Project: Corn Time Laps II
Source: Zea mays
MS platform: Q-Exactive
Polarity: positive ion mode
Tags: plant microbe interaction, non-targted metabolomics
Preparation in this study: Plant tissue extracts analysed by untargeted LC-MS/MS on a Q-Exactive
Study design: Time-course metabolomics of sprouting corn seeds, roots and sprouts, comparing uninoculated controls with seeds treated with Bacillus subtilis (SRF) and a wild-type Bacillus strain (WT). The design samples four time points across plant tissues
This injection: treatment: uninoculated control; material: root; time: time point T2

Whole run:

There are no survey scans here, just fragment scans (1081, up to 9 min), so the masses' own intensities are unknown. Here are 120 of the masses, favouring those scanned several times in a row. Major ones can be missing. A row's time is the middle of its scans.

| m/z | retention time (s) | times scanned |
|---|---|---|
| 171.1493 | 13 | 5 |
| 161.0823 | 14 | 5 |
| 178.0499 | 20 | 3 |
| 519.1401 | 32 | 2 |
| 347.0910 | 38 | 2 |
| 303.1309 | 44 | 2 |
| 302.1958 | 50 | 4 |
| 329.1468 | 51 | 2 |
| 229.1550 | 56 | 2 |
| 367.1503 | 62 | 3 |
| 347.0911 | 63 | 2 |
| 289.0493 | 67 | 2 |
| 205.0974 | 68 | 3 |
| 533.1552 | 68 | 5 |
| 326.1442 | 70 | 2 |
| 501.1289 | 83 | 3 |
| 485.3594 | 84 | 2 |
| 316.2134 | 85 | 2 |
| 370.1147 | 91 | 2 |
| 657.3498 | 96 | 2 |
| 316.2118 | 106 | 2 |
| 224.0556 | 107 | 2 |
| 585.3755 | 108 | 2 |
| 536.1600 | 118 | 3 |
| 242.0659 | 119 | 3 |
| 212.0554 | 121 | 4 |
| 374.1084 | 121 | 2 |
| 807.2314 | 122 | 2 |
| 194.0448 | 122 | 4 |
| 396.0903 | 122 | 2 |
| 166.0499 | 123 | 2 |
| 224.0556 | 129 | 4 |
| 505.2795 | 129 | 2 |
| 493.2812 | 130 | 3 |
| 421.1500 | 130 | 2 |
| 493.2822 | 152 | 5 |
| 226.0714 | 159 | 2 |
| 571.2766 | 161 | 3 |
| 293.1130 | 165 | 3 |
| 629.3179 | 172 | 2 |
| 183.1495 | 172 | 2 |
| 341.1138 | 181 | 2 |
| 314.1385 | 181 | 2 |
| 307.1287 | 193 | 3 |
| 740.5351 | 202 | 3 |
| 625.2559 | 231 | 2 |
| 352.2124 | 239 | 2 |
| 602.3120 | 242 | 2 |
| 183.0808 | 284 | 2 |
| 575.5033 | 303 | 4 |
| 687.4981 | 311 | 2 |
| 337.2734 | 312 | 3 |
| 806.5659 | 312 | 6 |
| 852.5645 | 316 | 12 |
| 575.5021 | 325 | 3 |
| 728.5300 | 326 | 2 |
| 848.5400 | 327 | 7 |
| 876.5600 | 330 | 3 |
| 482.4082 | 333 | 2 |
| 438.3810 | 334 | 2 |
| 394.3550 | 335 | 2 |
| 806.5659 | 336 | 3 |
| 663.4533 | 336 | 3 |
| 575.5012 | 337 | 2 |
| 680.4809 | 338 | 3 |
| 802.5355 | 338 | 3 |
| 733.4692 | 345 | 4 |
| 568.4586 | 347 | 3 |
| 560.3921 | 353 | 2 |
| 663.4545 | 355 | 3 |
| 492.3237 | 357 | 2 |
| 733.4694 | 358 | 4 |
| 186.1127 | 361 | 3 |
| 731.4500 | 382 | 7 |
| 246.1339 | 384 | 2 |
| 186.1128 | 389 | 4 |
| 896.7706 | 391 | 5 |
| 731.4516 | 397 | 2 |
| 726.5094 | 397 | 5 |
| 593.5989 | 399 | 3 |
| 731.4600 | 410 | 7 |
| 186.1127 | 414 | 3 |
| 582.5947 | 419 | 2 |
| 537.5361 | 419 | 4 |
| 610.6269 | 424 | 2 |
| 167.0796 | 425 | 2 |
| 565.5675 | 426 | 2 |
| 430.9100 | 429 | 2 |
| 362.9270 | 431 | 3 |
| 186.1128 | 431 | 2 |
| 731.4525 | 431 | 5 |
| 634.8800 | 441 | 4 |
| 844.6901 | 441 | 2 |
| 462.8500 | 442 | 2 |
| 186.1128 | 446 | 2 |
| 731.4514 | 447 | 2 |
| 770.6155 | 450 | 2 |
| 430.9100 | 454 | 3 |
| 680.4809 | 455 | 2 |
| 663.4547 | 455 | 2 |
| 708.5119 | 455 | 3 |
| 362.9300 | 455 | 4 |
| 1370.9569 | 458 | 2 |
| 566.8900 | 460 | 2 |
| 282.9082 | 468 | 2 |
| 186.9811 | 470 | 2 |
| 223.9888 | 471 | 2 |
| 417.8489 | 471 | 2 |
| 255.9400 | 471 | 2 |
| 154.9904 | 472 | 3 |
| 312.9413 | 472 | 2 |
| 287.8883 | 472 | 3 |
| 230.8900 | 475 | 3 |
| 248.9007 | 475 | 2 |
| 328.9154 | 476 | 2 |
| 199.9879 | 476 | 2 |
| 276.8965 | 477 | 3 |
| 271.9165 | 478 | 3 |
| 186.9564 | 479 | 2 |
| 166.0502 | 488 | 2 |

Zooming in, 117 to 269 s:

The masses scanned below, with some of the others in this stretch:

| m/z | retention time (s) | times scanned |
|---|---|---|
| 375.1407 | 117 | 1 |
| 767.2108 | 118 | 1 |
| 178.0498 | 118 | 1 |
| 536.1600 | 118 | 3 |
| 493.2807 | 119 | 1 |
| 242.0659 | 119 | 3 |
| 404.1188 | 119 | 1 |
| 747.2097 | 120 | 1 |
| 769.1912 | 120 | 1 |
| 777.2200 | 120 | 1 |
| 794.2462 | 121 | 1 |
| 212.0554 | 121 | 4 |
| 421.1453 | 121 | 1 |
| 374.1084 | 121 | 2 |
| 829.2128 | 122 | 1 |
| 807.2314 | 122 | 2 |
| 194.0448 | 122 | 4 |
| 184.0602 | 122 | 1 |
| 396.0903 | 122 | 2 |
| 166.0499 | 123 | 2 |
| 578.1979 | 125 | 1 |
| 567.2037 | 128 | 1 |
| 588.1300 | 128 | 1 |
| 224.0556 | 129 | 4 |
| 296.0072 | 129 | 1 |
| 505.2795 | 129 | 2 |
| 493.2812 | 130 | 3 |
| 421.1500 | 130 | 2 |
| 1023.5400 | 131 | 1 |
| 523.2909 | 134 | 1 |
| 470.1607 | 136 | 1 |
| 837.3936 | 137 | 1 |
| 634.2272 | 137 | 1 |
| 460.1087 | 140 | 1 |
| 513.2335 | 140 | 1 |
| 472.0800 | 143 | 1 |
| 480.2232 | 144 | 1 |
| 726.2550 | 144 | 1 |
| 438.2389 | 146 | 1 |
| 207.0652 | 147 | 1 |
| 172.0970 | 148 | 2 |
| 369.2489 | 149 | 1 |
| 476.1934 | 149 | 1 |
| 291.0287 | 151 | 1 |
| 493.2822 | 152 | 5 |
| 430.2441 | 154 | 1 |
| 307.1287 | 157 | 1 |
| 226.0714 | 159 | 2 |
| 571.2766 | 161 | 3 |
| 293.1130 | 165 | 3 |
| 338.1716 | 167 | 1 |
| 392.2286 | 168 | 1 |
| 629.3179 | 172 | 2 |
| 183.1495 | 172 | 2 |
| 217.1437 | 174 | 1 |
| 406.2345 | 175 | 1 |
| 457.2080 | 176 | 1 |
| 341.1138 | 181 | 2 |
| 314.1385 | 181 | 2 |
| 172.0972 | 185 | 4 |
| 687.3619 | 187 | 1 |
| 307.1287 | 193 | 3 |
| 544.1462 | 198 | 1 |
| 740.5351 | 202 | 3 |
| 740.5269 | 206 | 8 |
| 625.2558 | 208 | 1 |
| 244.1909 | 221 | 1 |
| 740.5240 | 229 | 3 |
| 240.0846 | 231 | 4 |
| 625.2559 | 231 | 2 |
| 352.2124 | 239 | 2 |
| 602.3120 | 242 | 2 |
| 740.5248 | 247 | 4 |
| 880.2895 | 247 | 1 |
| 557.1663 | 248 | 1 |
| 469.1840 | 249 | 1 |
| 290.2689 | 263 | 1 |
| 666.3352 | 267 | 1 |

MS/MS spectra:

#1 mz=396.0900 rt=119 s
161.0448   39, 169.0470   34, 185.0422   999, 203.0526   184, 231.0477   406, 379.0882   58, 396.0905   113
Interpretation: [M+Na]+ of C15H19NO10; probably DIMBOA + O-Hex, COc1ccc2c(c1)OC(OC1OC(CO)C(O)C(O)C1O)C(=O)N2O or a near isomer.
Fragment ions:
396.0905 precursor
231.0477 C7H12NaO7+ (C8H7NO3 lost)
203.0526 C6H12NaO6+ (C9H7NO4 lost)
185.0422 C6H10NaO5+

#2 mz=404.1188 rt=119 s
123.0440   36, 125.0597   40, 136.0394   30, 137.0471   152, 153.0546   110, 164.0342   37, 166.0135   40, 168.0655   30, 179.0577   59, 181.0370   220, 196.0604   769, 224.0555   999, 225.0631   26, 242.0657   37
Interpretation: Tentatively COc1ccc2c(c1OC)OC(OC1OC(CO)C(O)C(O)C1O)C(=O)N2O or a related isomer (C16H21NO11, [M+H]+). Likely class: Organooxygen compounds.
Fragment ions:
224.0555 C10H10NO5+ (C6H12O6 lost)
196.0604 C9H10NO4+
181.0370 C8H7NO4+•
153.0546 C8H9O3+
137.0471 C7H7NO2+•

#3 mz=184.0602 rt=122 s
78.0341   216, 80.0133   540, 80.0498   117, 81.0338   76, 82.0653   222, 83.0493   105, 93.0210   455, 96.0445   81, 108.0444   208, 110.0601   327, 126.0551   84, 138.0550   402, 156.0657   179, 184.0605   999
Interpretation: Ion C8H10NO4+, likely [M+H]+ of C8H9NO4; structure open. Likely class: Pyridines and derivatives.
Fragment ions:
184.0605 precursor
156.0657 C7H10NO3+ (CO lost)
138.0550 C7H8NO2+ (CH2O2 lost)
126.0551 C6H8NO2+ (C2H2O2 lost)
110.0601 C6H8NO+ (C2H2O3 lost)
108.0444 C6H6NO+ (C2H4O3 lost)
96.0445 C5H6NO+ (C3H4O3 lost)
93.0210 C5H3NO+•
83.0493 C5H7O+ (C3H3NO3 lost)
82.0653 C5H8N+ (C3H2O4 lost)
81.0338 C5H5O+ (C3H5NO3 lost)
80.0498 C5H6N+ (C3H4O4 lost)
80.0133 C4H2NO+ (C4H8O3 lost)
78.0341 C5H4N+ (C3H6O4 lost)
Chance of each structure for C8H9NO4 [M+H]+:
3,6-dimethoxypyridine-2-carboxylic acid, COc1ccc(OC)c(C(=O)O)n1 (11%)
something else (89%)

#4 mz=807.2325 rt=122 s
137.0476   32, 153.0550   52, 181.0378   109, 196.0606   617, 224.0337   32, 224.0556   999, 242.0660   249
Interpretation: Appears at about the same time as scan 2, and the two masses fit one molecule, C16H21NO11, as [M+H]+ there and [2M+H]+ here. So this ion is probably C32H43N2O22+.
Fragment ions:
242.0660 C10H12NO6+
224.0556 C10H10NO5+
196.0606 C9H10NO4+
181.0378 C8H7NO4+•
153.0550 C8H9O3+

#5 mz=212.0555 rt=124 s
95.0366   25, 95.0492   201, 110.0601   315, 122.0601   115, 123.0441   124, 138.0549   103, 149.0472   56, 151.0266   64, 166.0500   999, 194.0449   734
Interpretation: The ion is C9H10NO5+. Likely class: Benzoxazines.
Fragment ions:
194.0449 C9H8NO4+ (H2O lost)
166.0500 C8H8NO3+ (CH2O2 lost)
138.0549 C7H8NO2+ (C2H2O3 lost)
123.0441 C7H7O2+ (C2H3NO3 lost)
122.0601 C7H8NO+ (C2H2O4 lost)
110.0601 C6H8NO+ (C3H2O4 lost)
95.0492 C6H7O+ (C3H3NO4 lost)

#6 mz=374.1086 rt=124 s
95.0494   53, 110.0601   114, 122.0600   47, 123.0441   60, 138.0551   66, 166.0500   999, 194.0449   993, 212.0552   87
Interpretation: Appears at about the same time as scan 1, and together they fit one molecule, C15H19NO10, as [M+Na]+ there and [M+H]+ here. Formula C15H19NO10, ion [M+H]+. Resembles DIMBOA + O-Hex (COc1ccc2c(c1)OC(OC1OC(CO)C(O)C(O)C1O)C(=O)N2O) but not peak for peak; possibly an isomer. Compound class: Organic oxygen compounds / Organooxygen compounds.
Fragment ions:
212.0552 C9H10NO5+ (C6H10O5 lost)
194.0449 C9H8NO4+ (C6H12O6 lost)
166.0500 C8H8NO3+
138.0551 C7H8NO2+
122.0600 C7H8NO+
110.0601 C6H8NO+
95.0494 C6H7O+

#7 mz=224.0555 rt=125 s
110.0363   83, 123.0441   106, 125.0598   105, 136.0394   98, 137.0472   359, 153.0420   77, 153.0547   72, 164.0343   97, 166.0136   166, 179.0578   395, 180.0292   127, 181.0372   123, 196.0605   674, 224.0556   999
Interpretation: The ion is C10H10NO5+.
Fragment ions:
224.0556 precursor
196.0605 C9H10NO4+ (CO lost)
181.0372 C8H7NO4+•
180.0292 C8H6NO4+ (C2H4O lost)
179.0578 C9H9NO3+•
166.0136 C7H4NO4+ (C3H6O lost)
164.0343 C8H6NO3+ (C2H4O2 lost)
153.0547 C8H9O3+ (C2HNO2 lost)
153.0420 C7H7NO3+•
137.0472 C7H7NO2+•
136.0394 C7H6NO2+ (C3H4O3 lost)
125.0598 C7H9O2+ (C3HNO3 lost)
123.0441 C7H7O2+ (C3H3NO3 lost)
110.0363 C6H6O2+•

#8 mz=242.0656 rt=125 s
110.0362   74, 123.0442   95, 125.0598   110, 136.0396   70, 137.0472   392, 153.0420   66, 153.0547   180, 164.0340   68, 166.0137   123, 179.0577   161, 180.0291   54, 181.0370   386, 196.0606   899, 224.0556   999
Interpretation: The ion is C10H12NO6+.
Fragment ions:
224.0556 C10H10NO5+ (H2O lost)
196.0606 C9H10NO4+ (CH2O2 lost)
181.0370 C8H7NO4+•
180.0291 C8H6NO4+ (C2H6O2 lost)
179.0577 C9H9NO3+•
166.0137 C7H4NO4+ (C3H8O2 lost)
164.0340 C8H6NO3+ (C2H6O3 lost)
153.0547 C8H9O3+ (C2H3NO3 lost)
137.0472 C7H7NO2+•
136.0396 C7H6NO2+ (C3H6O4 lost)
125.0598 C7H9O2+ (C3H3NO4 lost)
123.0442 C7H7O2+ (C3H5NO4 lost)

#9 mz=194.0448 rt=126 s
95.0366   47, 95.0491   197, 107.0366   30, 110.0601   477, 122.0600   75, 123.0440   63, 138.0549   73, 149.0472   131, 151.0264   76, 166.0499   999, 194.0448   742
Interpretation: The ion is C9H8NO4+.
Fragment ions:
194.0448 precursor
166.0499 C8H8NO3+ (CO lost)
149.0472 C8H7NO2+•
138.0549 C7H8NO2+ (C2O2 lost)
123.0440 C7H7O2+ (C2HNO2 lost)
122.0600 C7H8NO+ (C2O3 lost)
110.0601 C6H8NO+ (C3O3 lost)
95.0491 C6H7O+ (C3HNO3 lost)

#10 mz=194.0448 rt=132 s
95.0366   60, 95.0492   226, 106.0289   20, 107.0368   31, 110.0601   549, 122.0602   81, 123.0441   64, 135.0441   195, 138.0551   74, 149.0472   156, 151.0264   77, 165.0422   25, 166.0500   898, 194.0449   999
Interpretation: The ion is C9H8NO4+.
Fragment ions:
194.0449 precursor
166.0500 C8H8NO3+ (CO lost)
149.0472 C8H7NO2+•
138.0551 C7H8NO2+ (C2O2 lost)
135.0441 C8H7O2+ (CHNO2 lost)
123.0441 C7H7O2+ (C2HNO2 lost)
122.0602 C7H8NO+ (C2O3 lost)
110.0601 C6H8NO+ (C3O3 lost)
95.0492 C6H7O+ (C3HNO3 lost)

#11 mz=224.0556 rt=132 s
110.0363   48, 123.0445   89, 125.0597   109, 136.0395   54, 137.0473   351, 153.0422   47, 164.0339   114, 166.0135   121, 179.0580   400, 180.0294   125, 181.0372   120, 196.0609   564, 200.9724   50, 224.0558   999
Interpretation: The ion is C10H10NO5+.
Fragment ions:
224.0558 precursor
196.0609 C9H10NO4+ (CO lost)
181.0372 C8H7NO4+•
180.0294 C8H6NO4+ (C2H4O lost)
179.0580 C9H9NO3+•
166.0135 C7H4NO4+ (C3H6O lost)
164.0339 C8H6NO3+ (C2H4O2 lost)
137.0473 C7H7NO2+•
136.0395 C7H6NO2+ (C3H4O3 lost)
125.0597 C7H9O2+ (C3HNO3 lost)
123.0445 C7H7O2+ (C3H3NO3 lost)

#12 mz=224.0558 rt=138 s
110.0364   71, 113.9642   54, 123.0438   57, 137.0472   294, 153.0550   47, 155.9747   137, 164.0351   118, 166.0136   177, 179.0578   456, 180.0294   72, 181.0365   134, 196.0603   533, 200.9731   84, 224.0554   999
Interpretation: Best ion formula, uncertain: C10H10NO5+. Possibly formed in the source.
Fragment ions:
224.0554 precursor
196.0603 C9H10NO4+ (CO lost)
181.0365 C8H7NO4+•
180.0294 C8H6NO4+ (C2H4O lost)
179.0578 C9H9NO3+•
166.0136 C7H4NO4+ (C3H6O lost)
164.0351 C8H6NO3+ (C2H4O2 lost)
153.0550 C8H9O3+ (C2HNO2 lost)
137.0472 C7H7NO2+•
123.0438 C7H7O2+ (C3H3NO3 lost)
110.0364 C6H6O2+•

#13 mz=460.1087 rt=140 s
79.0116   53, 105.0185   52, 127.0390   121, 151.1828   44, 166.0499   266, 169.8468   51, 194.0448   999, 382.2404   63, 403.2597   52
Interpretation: Ion C18H22NO13+, likely [M+H]+ of C18H21NO13; structure open.
Fragment ions:
194.0448 C9H8NO4+
166.0499 C8H8NO3+
127.0390 C6H7O3+
105.0185 C3H5O4+
Chance of each structure for C18H21NO13 [M+H]+:
COc1ccc2c(c1)OC(OC1OC(COC(=O)CC(=O)O)C(O)C(O)C1O)C(=O)N2O (in silico) (22%)
something else (78%)

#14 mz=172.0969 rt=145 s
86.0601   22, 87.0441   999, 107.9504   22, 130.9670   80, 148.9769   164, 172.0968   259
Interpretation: The ion is C8H14NO3+. Possibly formed in the source.
Fragment ions:
172.0968 precursor
87.0441 C4H7O2+ (C4H7NO lost)

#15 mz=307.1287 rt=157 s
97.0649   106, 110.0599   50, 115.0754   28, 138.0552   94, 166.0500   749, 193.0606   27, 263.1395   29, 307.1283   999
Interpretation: Formula only (level 4): C15H18N2O5, [M+H]+.
Fragment ions:
307.1283 precursor
166.0500 C8H8NO3+ (C7H11NO2 lost)
138.0552 C7H8NO2+ (C8H11NO3 lost)
110.0599 C6H8NO+ (C9H11NO4 lost)
97.0649 C6H9O+

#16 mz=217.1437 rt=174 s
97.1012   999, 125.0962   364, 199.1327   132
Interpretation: The ion is C11H21O4+.
Fragment ions:
199.1327 C11H19O3+ (H2O lost)
125.0962 C8H13O+ (C3H8O3 lost)
97.1012 C7H13+ (C4H8O4 lost)

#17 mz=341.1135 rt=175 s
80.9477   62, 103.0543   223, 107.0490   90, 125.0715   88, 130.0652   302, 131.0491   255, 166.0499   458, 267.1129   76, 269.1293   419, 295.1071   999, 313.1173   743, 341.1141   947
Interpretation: Best ion formula, uncertain: C18H17N2O5+.
Fragment ions:
341.1141 precursor
313.1173 C17H17N2O4+ (CO lost)
295.1071 C17H15N2O3+ (CH2O2 lost)
269.1293 C16H17N2O2+ (C2O3 lost)
267.1129 C16H15N2O2+ (C2H2O3 lost)
166.0499 C8H8NO3+ (C10H9NO2 lost)
131.0491 C9H7O+
130.0652 C9H8N+
125.0715 C6H9N2O+
107.0490 C7H7O+
103.0543 C8H7+

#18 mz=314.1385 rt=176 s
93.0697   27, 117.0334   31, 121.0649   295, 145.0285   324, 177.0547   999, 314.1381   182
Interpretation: C18H19NO4, seen as [M+H]+. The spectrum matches feruloyltyramine, COc1cc(C=CC(=O)NCCc2ccc(O)cc2)ccc1O (MSI level 2). A positional isomer or stereoisomer could give the same spectrum. Compound class: Phenols.
Fragment ions:
314.1381 precursor
177.0547 C10H9O3+ feruloyl acylium
145.0285 C9H5O2+ (C9H15NO2 lost)
121.0649 C8H9O+ (piece *CCc1ccc(O)cc1)
117.0334 C8H5O+ (C10H15NO3 lost)
93.0697 C7H9+

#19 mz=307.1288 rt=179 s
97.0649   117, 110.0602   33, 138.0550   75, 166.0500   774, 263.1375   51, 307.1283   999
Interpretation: Formula C15H18N2O5 ([M+H]+), rings plus double bonds: 8. No structure assigned.
Fragment ions:
307.1283 precursor
166.0500 C8H8NO3+ (C7H11NO2 lost)
138.0550 C7H8NO2+ (C8H11NO3 lost)
110.0602 C6H8NO+ (C9H11NO4 lost)
97.0649 C6H9O+

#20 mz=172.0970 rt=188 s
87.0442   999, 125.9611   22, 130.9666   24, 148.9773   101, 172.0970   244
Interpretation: The ion is C8H14NO3+. Possibly formed in the source.
Fragment ions:
172.0970 precursor
87.0442 C4H7O2+ (C4H7NO lost)

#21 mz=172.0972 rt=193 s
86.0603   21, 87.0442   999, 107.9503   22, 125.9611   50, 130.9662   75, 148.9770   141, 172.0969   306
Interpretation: The ion is C8H14NO3+. Possibly formed in the source.
Fragment ions:
172.0969 precursor
87.0442 C4H7O2+ (C4H7NO lost)

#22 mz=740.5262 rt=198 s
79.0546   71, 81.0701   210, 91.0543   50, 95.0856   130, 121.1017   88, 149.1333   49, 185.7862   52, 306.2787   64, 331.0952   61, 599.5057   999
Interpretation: PE 36:4, C41H74NO8P, [M+H]+; phosphatidylethanolamine by its class-specific fragments.
Fragment ions:
599.5057 C39H67O4+ (C2H8NO4P lost)
306.2787 C20H36NO+
149.1333 C11H17+
121.1017 C9H13+
95.0856 C7H11+
91.0543 C7H7+
81.0701 C6H9+
79.0546 C6H7+

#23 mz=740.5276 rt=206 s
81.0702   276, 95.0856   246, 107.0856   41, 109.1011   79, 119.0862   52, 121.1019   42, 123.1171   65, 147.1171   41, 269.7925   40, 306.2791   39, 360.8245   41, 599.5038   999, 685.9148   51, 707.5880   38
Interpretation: The ion is C41H75NO8P+. Likely class: Glycerophospholipids.
Fragment ions:
599.5038 C39H67O4+ (C2H8NO4P lost)
147.1171 C11H15+
123.1171 C9H15+
121.1019 C9H13+
119.0862 C9H11+
109.1011 C8H13+
107.0856 C8H11+
95.0856 C7H11+
81.0702 C6H9+

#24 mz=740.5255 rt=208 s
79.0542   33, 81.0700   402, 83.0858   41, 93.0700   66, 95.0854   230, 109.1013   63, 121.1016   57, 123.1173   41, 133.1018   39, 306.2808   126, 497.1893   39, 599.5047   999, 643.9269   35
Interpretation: Level 3: PE 36:4 | C41H74NO8P | [M+H]+.
Fragment ions:
599.5047 C39H67O4+ (C2H8NO4P lost)
123.1173 C9H15+
121.1016 C9H13+
109.1013 C8H13+
95.0854 C7H11+
93.0700 C7H9+
83.0858 C6H11+
81.0700 C6H9+

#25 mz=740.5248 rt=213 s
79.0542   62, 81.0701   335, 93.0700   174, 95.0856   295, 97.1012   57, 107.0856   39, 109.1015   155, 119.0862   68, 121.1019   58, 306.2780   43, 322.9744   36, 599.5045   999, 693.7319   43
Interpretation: [M+H]+ of PE 36:4, C41H74NO8P (rule-based lipid annotation). Only the total of carbons and double bonds is known.
Fragment ions:
599.5045 C39H67O4+ (C2H8NO4P lost)
306.2780 C20H36NO+
121.1019 C9H13+
119.0862 C9H11+
109.1015 C8H13+
97.1012 C7H13+
95.0856 C7H11+
93.0700 C7H9+
81.0701 C6H9+
79.0542 C6H7+

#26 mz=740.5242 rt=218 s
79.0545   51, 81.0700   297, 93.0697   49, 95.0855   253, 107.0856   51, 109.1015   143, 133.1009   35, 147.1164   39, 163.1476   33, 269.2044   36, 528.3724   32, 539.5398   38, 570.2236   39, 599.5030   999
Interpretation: phosphatidylethanolamine; PE 36:4; C41H74NO8P; [M+H]+. Only the total of carbons and double bonds is known.
Fragment ions:
599.5030 C39H67O4+ (C2H8NO4P lost)
109.1015 C8H13+
107.0856 C8H11+
95.0855 C7H11+
93.0697 C7H9+
81.0700 C6H9+
79.0545 C6H7+

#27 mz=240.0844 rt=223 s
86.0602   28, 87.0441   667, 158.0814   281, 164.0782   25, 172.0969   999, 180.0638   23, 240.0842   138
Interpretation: Ion C9H15NNaO5+, likely [M+Na]+ of C9H15NO5; structure open. Likely class: Carboxylic acids and derivatives. Another ion of the same compound would help confirm this.
Fragment ions:
240.0842 precursor
172.0969 C8H14NO3+ (CHNaO2 lost)
158.0814 C7H12NO3+ (C2H3NaO2 lost)
87.0441 C4H7O2+ (C5H8NNaO3 lost)

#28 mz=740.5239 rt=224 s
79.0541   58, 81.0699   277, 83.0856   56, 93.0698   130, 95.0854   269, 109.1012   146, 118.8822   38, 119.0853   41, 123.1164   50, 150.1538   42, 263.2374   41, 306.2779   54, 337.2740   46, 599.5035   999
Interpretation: Fragments are those of a phosphatidylethanolamine. Mass fits PE 36:4, C41H74NO8P, as [M+H]+. Sum composition; the individual chains are not resolved.
Fragment ions:
599.5035 C39H67O4+ (C2H8NO4P lost)
337.2740 C21H37O3+
306.2779 C20H36NO+
263.2374 C18H31O+
123.1164 C9H15+
119.0853 C9H11+
109.1012 C8H13+
95.0854 C7H11+
93.0698 C7H9+
83.0856 C6H11+
81.0699 C6H9+
79.0541 C6H7+

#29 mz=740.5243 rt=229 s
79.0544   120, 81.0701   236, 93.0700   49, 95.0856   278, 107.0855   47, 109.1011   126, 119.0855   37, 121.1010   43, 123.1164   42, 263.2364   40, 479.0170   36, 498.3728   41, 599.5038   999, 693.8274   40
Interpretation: PE 36:4, C41H74NO8P, [M+H]+; phosphatidylethanolamine by its class-specific fragments.
Fragment ions:
599.5038 C39H67O4+ (C2H8NO4P lost)
498.3728 C28H53NO4P+
123.1164 C9H15+
121.1010 C9H13+
109.1011 C8H13+
107.0855 C8H11+
95.0856 C7H11+
93.0700 C7H9+
81.0701 C6H9+
79.0544 C6H7+

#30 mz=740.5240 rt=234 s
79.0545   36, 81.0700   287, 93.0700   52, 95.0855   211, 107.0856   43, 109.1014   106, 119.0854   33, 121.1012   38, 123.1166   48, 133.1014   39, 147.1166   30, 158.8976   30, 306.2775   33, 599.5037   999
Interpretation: PE 36:4, C41H74NO8P, [M+H]+; phosphatidylethanolamine by its class-specific fragments. Sum composition; the individual chains are not resolved.
Fragment ions:
599.5037 C39H67O4+ (C2H8NO4P lost)
123.1166 C9H15+
109.1014 C8H13+
107.0856 C8H11+
95.0855 C7H11+
93.0700 C7H9+
81.0700 C6H9+

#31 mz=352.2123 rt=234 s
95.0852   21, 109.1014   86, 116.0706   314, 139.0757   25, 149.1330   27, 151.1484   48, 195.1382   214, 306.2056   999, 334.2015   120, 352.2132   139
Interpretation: Ion C19H30NO5+, likely [M+H]+ of C19H29NO5; structure open. Likely class: Carboxylic acids and derivatives.
Fragment ions:
352.2132 precursor
334.2015 C19H28NO4+ (H2O lost)
306.2056 C18H28NO3+ (CH2O2 lost)
195.1382 C12H19O2+ (C7H11NO3 lost)
151.1484 C11H19+
116.0706 C5H10NO2+
109.1014 C8H13+

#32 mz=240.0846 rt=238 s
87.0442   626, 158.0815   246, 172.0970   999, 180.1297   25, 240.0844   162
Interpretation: Ion C9H15NNaO5+, likely [M+Na]+ of C9H15NO5; structure open. Likely class: Carboxylic acids and derivatives. Another ion of the same compound would help confirm this.
Fragment ions:
240.0844 precursor
172.0970 C8H14NO3+ (CHNaO2 lost)
158.0815 C7H12NO3+ (C2H3NaO2 lost)
87.0442 C4H7O2+ (C5H8NNaO3 lost)

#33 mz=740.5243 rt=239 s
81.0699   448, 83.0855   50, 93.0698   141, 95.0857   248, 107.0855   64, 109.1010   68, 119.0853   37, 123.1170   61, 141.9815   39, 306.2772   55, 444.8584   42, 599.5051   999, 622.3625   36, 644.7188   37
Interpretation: phosphatidylethanolamine; PE 36:4; C41H74NO8P; [M+H]+. Only the total of carbons and double bonds is known.
Fragment ions:
599.5051 C39H67O4+ (C2H8NO4P lost)
123.1170 C9H15+
109.1010 C8H13+
107.0855 C8H11+
95.0857 C7H11+
93.0698 C7H9+
83.0855 C6H11+
81.0699 C6H9+

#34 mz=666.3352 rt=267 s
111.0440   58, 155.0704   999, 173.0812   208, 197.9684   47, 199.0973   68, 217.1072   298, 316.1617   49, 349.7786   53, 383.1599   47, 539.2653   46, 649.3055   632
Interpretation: Ion C30H52NO15+, likely [M+NH4]+ of C30H48O15; structure open. Likely class: Carboxylic acids and derivatives.
Fragment ions:
649.3055 C30H49O15+ (NH3 lost)
316.1617 C11H26NO9+
217.1072 C10H17O5+
199.0973 C10H15O4+
173.0812 C8H13O4+
155.0704 C8H11O3+
111.0440 C6H7O2+
Chance of each structure for C30H48O15 [M+NH4]+:
O=C1CCCCC(=O)OCCOCCOC(=O)CCCCC(=O)OCCOCCOC(=O)CCCCC(=O)OCCOCCO1 (in silico) (21%)
something else (79%)

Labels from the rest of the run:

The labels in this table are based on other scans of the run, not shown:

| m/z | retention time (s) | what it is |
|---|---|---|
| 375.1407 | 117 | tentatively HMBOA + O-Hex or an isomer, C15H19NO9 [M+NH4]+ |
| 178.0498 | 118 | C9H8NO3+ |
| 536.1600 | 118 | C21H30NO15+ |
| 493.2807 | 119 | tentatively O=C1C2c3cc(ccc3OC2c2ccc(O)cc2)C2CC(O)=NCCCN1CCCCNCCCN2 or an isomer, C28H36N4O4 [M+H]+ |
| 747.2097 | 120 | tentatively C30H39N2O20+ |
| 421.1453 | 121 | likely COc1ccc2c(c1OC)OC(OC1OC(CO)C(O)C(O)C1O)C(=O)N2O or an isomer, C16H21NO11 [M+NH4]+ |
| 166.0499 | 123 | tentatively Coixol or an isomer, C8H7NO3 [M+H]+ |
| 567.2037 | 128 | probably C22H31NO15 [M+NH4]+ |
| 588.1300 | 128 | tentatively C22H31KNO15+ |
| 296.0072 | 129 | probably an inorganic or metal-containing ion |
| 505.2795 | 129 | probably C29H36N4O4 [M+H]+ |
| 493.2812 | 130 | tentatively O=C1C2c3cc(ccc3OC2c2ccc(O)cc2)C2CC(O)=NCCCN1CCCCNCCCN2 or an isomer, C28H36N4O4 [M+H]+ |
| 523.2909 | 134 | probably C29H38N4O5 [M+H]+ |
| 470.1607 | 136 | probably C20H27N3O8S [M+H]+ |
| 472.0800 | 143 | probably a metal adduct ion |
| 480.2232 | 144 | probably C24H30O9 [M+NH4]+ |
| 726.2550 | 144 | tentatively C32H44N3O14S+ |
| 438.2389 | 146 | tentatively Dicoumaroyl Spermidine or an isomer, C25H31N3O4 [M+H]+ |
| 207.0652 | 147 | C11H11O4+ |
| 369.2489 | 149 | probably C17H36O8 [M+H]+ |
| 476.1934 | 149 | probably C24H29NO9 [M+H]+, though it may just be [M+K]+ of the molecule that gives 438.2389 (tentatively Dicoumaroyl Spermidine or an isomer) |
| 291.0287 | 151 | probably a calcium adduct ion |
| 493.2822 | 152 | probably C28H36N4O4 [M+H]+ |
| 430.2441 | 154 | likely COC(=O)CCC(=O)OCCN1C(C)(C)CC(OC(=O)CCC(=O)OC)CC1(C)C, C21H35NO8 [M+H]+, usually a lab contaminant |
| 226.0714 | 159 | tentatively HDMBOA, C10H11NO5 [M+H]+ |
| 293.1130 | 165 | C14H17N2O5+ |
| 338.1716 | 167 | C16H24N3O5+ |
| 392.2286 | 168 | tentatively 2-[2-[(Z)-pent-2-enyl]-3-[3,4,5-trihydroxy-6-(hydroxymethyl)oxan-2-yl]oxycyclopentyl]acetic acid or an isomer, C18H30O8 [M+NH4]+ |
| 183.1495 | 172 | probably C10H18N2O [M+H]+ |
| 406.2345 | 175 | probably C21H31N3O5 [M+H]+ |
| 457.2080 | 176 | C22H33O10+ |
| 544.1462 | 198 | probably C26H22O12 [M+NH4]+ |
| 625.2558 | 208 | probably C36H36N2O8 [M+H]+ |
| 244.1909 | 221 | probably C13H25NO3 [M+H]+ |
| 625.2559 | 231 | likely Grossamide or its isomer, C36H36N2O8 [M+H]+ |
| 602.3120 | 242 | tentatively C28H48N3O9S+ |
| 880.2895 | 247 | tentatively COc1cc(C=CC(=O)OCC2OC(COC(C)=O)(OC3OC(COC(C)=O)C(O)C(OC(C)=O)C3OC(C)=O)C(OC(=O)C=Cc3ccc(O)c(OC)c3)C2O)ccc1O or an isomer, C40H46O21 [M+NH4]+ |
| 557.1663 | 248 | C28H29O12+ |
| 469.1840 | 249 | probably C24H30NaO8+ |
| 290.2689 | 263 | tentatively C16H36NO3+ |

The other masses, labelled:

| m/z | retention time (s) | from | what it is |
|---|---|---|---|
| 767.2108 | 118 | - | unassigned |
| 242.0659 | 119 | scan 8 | C10H12NO6+ |
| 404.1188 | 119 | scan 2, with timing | probably [M+H]+ of the molecule that gives 421.1453 (C16H21NO11) |
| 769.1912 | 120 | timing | probably [2M+Na]+ of the molecule that gives 396.0903 (likely DIMBOA + O-Hex or an isomer) |
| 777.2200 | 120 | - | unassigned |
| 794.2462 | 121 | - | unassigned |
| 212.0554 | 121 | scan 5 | C9H10NO5+ |
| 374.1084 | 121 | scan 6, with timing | probably [M+H]+ of the molecule that gives 396.0903 (likely DIMBOA + O-Hex or an isomer) |
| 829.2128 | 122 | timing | probably [2M+Na]+ of the molecule that gives 421.1453 (C16H21NO11) |
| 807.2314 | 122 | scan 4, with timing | probably [2M+H]+ of the molecule that gives 421.1453 (C16H21NO11) |
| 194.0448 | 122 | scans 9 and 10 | C9H8NO4+ |
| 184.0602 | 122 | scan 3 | probably C8H9NO4 [M+H]+ |
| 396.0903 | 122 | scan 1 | likely DIMBOA + O-Hex or an isomer, C15H19NO10 [M+Na]+ |
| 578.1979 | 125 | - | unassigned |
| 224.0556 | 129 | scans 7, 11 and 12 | C10H10NO5+ |
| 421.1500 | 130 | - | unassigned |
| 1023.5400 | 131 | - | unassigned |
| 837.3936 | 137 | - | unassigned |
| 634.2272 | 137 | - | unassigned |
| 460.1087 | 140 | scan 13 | probably C18H21NO13 [M+H]+ |
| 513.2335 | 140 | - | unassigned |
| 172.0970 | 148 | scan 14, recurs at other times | probably C8H14NO3+ (perhaps background, or a peak's tail) |
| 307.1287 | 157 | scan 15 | probably C15H18N2O5 [M+H]+ |
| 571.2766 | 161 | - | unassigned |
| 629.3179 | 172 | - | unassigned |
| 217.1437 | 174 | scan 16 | C11H21O4+ |
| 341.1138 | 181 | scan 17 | tentatively C18H17N2O5+ |
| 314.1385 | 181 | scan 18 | putatively feruloyltyramine, C18H19NO4 [M+H]+ |
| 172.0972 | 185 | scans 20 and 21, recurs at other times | probably C8H14NO3+ (perhaps background, or a peak's tail) |
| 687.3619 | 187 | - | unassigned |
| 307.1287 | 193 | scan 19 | probably C15H18N2O5 [M+H]+ |
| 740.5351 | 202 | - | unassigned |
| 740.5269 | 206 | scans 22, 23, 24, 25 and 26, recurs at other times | PE 36:4, C41H74NO8P [M+H]+ (perhaps background, or a peak's tail) |
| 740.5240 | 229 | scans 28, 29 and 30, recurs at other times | PE 36:4, C41H74NO8P [M+H]+ (perhaps background, or a peak's tail) |
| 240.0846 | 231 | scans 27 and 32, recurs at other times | probably C9H15NO5 [M+Na]+ (perhaps background, or a peak's tail) |
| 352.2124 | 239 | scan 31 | probably C19H29NO5 [M+H]+ |
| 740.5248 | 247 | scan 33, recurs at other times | PE 36:4, C41H74NO8P [M+H]+ (perhaps background, or a peak's tail) |
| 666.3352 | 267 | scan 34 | probably C30H48O15 [M+NH4]+ |

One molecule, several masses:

- At 121 s, 4 masses probably come from one molecule, likely COc1ccc2c(c1OC)OC(OC1OC(CO)C(O)C(O)C1O)C(=O)N2O or an isomer (C16H21NO11): 421.1453 [M+NH4]+, 404.1188 [M+H]+, 807.2314 [2M+H]+ and 829.2128 [2M+Na]+.
- At 122 s, 3 masses probably come from one molecule, likely DIMBOA + O-Hex or an isomer (C15H19NO10): 396.0903 [M+Na]+, 374.1084 [M+H]+ and 769.1912 [2M+Na]+.